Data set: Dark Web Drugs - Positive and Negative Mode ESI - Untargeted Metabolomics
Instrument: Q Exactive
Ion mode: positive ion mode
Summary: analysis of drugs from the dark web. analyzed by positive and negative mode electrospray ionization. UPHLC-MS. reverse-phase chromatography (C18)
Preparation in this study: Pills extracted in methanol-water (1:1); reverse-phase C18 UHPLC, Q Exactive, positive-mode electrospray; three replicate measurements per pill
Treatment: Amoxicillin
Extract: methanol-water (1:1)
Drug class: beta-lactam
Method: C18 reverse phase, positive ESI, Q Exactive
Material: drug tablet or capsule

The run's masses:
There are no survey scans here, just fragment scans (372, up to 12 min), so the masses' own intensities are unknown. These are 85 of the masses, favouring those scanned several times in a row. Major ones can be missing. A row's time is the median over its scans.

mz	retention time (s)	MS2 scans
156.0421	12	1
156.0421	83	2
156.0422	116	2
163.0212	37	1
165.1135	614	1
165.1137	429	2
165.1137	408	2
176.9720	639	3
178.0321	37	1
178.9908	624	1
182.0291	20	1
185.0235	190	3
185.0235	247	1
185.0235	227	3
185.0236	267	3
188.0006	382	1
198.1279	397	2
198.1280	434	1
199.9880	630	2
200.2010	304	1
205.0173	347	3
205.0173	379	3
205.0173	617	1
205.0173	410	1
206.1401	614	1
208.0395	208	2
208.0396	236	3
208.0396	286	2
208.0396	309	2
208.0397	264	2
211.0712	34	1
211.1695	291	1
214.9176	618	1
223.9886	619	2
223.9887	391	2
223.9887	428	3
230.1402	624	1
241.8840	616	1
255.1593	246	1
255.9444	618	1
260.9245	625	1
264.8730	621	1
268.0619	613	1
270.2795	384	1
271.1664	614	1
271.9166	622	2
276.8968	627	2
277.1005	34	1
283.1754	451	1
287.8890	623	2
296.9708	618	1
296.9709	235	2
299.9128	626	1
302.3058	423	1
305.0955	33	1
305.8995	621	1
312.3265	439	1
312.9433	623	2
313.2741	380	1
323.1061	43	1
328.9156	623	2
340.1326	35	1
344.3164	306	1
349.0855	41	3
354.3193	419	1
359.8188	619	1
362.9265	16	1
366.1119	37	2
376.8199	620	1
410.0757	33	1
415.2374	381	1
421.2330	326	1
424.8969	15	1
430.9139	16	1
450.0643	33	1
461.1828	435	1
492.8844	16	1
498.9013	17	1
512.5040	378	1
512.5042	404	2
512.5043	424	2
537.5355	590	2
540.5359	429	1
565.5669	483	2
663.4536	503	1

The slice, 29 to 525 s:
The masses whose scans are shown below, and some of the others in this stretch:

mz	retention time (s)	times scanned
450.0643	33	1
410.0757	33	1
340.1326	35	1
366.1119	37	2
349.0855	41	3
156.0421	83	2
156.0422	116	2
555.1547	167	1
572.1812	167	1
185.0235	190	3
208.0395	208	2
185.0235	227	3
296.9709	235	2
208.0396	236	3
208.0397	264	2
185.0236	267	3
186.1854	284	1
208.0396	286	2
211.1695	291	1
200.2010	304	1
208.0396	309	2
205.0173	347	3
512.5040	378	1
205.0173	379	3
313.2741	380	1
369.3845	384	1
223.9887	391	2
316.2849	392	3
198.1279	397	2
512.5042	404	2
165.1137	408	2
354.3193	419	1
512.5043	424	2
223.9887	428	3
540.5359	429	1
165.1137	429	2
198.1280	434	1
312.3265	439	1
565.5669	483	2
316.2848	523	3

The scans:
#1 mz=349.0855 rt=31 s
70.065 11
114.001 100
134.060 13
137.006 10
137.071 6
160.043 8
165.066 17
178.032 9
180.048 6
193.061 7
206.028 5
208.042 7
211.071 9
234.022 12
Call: Ion C16H17N2O5S+, likely [M+H]+ of C16H16N2O5S; structure open. Estimated probability 0.93.
Peak formulas, by exact mass: 234.022 = C11H8NO3S+ (loss of C5H9NO2); 211.071 = C9H11N2O4+ (loss of C7H6OS); 208.042 = C10H10NO2S+ (loss of C6H7NO3); 193.061 = C9H9N2O3+ (loss of C7H8O2S); 180.048 = C9H10NOS+ (loss of C7H7NO4); 178.032 = C9H8NOS+ (loss of C7H9NO4); 165.066 = C8H9N2O2+ (loss of C8H8O3S); 160.043 = C6H10NO2S+ (loss of C10H7NO3); 137.071 = C7H9N2O+; 137.006 = C7H5OS+; 134.060 = C8H8NO+; 114.001 = C4H4NOS+; 70.065 = C4H8N+

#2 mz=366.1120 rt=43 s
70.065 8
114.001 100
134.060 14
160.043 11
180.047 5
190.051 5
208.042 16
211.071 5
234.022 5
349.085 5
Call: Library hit: Amoxicillin; C16H19N3O5S; [M+H]+; CC1(C)SC2C(NC(=O)C(N)c3ccc(O)cc3)C(=O)N2C1C(=O)O. Compound class: Organoheterocyclic compounds / Lactams.
Peak formulas, by exact mass: 349.085 = C16H17N2O5S+ (loss of NH3); 234.022 = C11H8NO3S+ (loss of C5H12N2O2); 211.071 = C9H11N2O4+ (loss of C7H9NOS); 208.042 = C10H10NO2S+ (loss of C6H10N2O3); 190.051 = C10H8NO3+ (loss of C6H12N2O2S); 180.047 = C9H10NOS+ (loss of C7H10N2O4); 160.043 = C6H10NO2S+; 134.060 = C8H8NO+; 114.001 = C4H4NOS+; 70.065 = C4H8N+

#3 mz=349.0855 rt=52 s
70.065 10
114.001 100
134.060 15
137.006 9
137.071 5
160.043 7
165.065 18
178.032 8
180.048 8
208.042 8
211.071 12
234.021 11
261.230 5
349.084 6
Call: Comes out with scan 2, and the two masses fit one molecule, C16H19N3O5S, as [M+H]+ there and [M+H-NH3]+ here. So this ion is probably C16H17N2O5S+.
Peak formulas, by exact mass: 349.084 = precursor; 234.021 = C11H8NO3S+ (loss of C5H9NO2); 211.071 = C9H11N2O4+ (loss of C7H6OS); 208.042 = C10H10NO2S+ (loss of C6H7NO3); 180.048 = C9H10NOS+ (loss of C7H7NO4); 178.032 = C9H8NOS+ (loss of C7H9NO4); 165.065 = C8H9N2O2+ (loss of C8H8O3S); 160.043 = C6H10NO2S+ (loss of C10H7NO3); 137.071 = C7H9N2O+; 137.006 = C7H5OS+; 134.060 = C8H8NO+; 114.001 = C4H4NOS+; 70.065 = C4H8N+

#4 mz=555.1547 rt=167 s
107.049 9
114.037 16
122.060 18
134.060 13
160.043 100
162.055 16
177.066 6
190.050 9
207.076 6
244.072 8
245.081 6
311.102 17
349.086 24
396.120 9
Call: Ion C26H27N4O8S+, likely [M+H]+ of C26H26N4O8S; structure open. Estimated probability 0.98. Class: Peptidomimetics.
Peak formulas, by exact mass: 207.076 = C10H11N2O3+; 190.050 = C10H8NO3+; 177.066 = C9H9N2O2+; 162.055 = C9H8NO2+; 160.043 = C6H10NO2S+; 134.060 = C8H8NO+; 122.060 = C7H8NO+; 114.037 = C5H8NS+; 107.049 = C7H7O+

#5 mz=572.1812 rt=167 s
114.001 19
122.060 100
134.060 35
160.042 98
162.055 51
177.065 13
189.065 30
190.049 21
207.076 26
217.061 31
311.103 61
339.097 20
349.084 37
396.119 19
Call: Appears at about the same time as scan 4, and the two masses fit one molecule, C26H26N4O8S, as [M+H]+ there and [M+NH4]+ here. So this ion is probably C26H30N5O8S+.
Peak formulas, by exact mass: 217.061 = C11H9N2O3+; 207.076 = C10H11N2O3+; 190.049 = C10H8NO3+; 189.065 = C10H9N2O2+; 162.055 = C9H8NO2+; 160.042 = C6H10NO2S+; 134.060 = C8H8NO+; 122.060 = C7H8NO+; 114.001 = C4H4NOS+

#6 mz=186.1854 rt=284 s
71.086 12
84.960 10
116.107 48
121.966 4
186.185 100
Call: Ion C11H24NO+, likely [M+H]+ of C11H23NO; structure open. Estimated probability 0.97.
Peak formulas, by exact mass: 186.185 = precursor; 116.107 = C6H14NO+ (loss of C5H10); 71.086 = C5H11+ (loss of C6H13NO)
Possible structures for C11H23NO [M+H]+ (probability): 0.12 CCC(C)CNC(=O)C(C)C(C)C (in silico); 0.08 N-[(2S)-2-methylbutyl]hexanamide, CCCCCC(=O)NCC(C)CC; 0.08 3-methyl-N-(2-methylbutyl)pentanamide, CCC(C)CNC(=O)CC(C)CC; 0.07 N-pentylhexanamide, CCCCCNC(=O)CCCCC; 0.65 not listed

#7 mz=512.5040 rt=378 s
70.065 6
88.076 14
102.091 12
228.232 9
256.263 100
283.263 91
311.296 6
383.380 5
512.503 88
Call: The ion is C32H66NO3+. Estimated probability 0.99.
Peak formulas, by exact mass: 512.503 = precursor; 283.263 = C18H35O2+; 256.263 = C16H34NO+; 228.232 = C14H30NO+; 102.091 = C5H12NO+; 88.076 = C4H10NO+; 70.065 = C4H8N+

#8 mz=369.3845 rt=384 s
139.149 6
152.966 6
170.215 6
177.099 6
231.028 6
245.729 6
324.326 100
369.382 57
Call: Ion C23H49N2O+, likely [M+H]+ of C23H48N2O; structure open. Estimated probability 0.92.
Peak formulas, by exact mass: 369.382 = precursor; 324.326 = C21H42NO+ (loss of C2H7N)
Possible structures for C23H48N2O [M+H]+ (probability): 0.46 Stearamidopropyl dimethylamine, CCCCCCCCCCCCCCCCCC(=O)NCCCN(C)C; 0.26 N-[3-(dimethylamino)propyl]-16-methylheptadecanamide, CC(C)CCCCCCCCCCCCCCC(=O)NCCCN(C)C; 0.08 N-[1-(dimethylamino)propan-2-yl]octadecanamide, CCCCCCCCCCCCCCCCCC(=O)NC(C)CN(C)C; 0.20 not listed

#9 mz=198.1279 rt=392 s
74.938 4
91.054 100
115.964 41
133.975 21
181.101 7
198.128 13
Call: The ion is C14H16N+. Estimated probability 0.97. Class: Benzene and substituted derivatives.
Peak formulas, by exact mass: 198.128 = precursor; 181.101 = C14H13+ (loss of NH3); 91.054 = C7H7+ (loss of C7H9N)

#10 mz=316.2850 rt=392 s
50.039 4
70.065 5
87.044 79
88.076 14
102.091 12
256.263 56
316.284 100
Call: Ion C18H38NO3+, likely [M+H]+ of C18H37NO3; structure open. Estimated probability 0.81.
Peak formulas, by exact mass: 316.284 = precursor; 256.263 = C16H34NO+ (loss of C2H4O2); 102.091 = C5H12NO+; 88.076 = C4H10NO+; 87.044 = C4H7O2+; 70.065 = C4H8N+
Possible structures for C18H37NO3 [M+H]+ (probability): 0.52 2-[dodecyl(2-hydroxyethyl)amino]ethyl acetate, CCCCCCCCCCCCN(CCO)CCOC(C)=O; 0.48 not listed

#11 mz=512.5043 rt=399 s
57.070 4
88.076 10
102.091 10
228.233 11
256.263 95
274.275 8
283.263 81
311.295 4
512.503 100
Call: The ion is C32H66NO3+. Estimated probability 0.99.
Peak formulas, by exact mass: 512.503 = precursor; 311.295 = C20H39O2+; 283.263 = C18H35O2+; 256.263 = C16H34NO+; 228.233 = C14H30NO+; 102.091 = C5H12NO+; 88.076 = C4H10NO+; 57.070 = C4H9+

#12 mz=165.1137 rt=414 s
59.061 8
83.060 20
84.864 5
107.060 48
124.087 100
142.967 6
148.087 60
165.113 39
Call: The ion is C8H13N4+. Estimated probability 1.00.
Peak formulas, by exact mass: 165.113 = precursor; 148.087 = C8H10N3+ (loss of NH3); 124.087 = C6H10N3+ (loss of C2H3N); 107.060 = C6H7N2+ (loss of C2H6N2); 83.060 = C4H7N2+ (loss of C4H6N2); 59.061 = C2H7N2+ (loss of C6H6N2)

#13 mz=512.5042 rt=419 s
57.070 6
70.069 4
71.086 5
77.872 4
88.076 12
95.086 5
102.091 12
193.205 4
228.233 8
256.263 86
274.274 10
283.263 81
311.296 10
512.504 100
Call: The ion is C32H66NO3+. Estimated probability 0.99.
Peak formulas, by exact mass: 512.504 = precursor; 283.263 = C18H35O2+; 274.274 = C16H36NO2+; 256.263 = C16H34NO+; 228.233 = C14H30NO+; 102.091 = C5H12NO+; 95.086 = C7H11+; 88.076 = C4H10NO+; 71.086 = C5H11+; 57.070 = C4H9+

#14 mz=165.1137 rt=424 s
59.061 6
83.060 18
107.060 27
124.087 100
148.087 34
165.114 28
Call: The ion is C8H13N4+. Estimated probability 1.00.
Peak formulas, by exact mass: 165.114 = precursor; 148.087 = C8H10N3+ (loss of NH3); 124.087 = C6H10N3+ (loss of C2H3N); 107.060 = C6H7N2+ (loss of C2H6N2); 83.060 = C4H7N2+ (loss of C4H6N2); 59.061 = C2H7N2+ (loss of C6H6N2)

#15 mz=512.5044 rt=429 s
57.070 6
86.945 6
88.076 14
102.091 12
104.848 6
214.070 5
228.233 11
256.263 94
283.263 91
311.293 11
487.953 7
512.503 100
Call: The ion is C32H66NO3+. Estimated probability 0.99.
Peak formulas, by exact mass: 512.503 = precursor; 311.293 = C20H39O2+; 283.263 = C18H35O2+; 256.263 = C16H34NO+; 102.091 = C5H12NO+; 88.076 = C4H10NO+; 57.070 = C4H9+

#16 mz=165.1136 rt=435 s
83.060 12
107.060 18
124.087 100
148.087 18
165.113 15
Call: The ion is C8H13N4+. Estimated probability 1.00.
Peak formulas, by exact mass: 165.113 = precursor; 148.087 = C8H10N3+ (loss of NH3); 124.087 = C6H10N3+ (loss of C2H3N); 107.060 = C6H7N2+ (loss of C2H6N2); 83.060 = C4H7N2+ (loss of C4H6N2)

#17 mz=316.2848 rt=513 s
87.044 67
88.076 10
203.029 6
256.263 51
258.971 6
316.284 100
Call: The ion is C18H38NO3+. Estimated probability 0.99.
Peak formulas, by exact mass: 316.284 = precursor; 256.263 = C16H34NO+ (loss of C2H4O2); 88.076 = C4H10NO+; 87.044 = C4H7O2+
Possible structures for C18H37NO3 [M+H]+ (probability): 0.29 2-[dodecyl(2-hydroxyethyl)amino]ethyl acetate, CCCCCCCCCCCCN(CCO)CCOC(C)=O; 0.71 not listed

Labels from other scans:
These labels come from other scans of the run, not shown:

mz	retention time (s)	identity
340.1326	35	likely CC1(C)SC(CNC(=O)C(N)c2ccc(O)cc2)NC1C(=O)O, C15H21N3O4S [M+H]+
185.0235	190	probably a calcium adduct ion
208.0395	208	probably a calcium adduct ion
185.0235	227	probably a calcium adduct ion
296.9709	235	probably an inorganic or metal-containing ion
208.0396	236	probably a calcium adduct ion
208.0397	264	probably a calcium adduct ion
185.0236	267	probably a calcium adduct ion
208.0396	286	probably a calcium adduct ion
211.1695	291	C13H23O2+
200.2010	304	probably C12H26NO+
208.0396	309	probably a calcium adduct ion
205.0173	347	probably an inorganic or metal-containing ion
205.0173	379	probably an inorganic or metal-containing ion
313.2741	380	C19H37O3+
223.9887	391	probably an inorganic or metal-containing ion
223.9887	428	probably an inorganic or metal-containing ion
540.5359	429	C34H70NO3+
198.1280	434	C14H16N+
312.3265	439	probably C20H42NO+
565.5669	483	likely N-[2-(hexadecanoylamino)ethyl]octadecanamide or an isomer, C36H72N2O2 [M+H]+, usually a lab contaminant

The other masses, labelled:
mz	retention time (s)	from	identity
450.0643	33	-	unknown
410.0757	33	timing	probably [M+2Na-H]+ of the molecule that gives 366.1119 (putatively Amoxicillin)
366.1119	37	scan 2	putatively Amoxicillin, C16H19N3O5S [M+H]+
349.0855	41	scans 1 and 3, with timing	probably [M+H-NH3]+ of the molecule that gives 366.1119 (putatively Amoxicillin)
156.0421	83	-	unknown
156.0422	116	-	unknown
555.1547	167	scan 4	probably C26H26N4O8S [M+H]+
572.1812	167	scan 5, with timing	probably [M+NH4]+ of the molecule that gives 555.1547 (C26H26N4O8S)
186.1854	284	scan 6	probably C11H23NO [M+H]+
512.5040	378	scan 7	C32H66NO3+
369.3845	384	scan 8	probably C23H48N2O [M+H]+
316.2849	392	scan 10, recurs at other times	probably C18H37NO3 [M+H]+ (perhaps background, or a peak's tail)
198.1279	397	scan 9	C14H16N+
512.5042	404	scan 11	C32H66NO3+
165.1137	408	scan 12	C8H13N4+
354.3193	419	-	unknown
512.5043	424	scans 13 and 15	C32H66NO3+
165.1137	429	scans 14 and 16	C8H13N4+
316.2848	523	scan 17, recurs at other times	C18H38NO3+ (perhaps background, or a peak's tail)

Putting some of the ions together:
- At 37 s, 3 masses probably come from one molecule, putatively Amoxicillin (C16H19N3O5S): 366.1119 [M+H]+, 410.0757 [M+2Na-H]+ and 349.0855 [M+H-NH3]+.
- At 167 s, 2 masses probably come from one molecule, C26H26N4O8S: 555.1547 [M+H]+ and 572.1812 [M+NH4]+.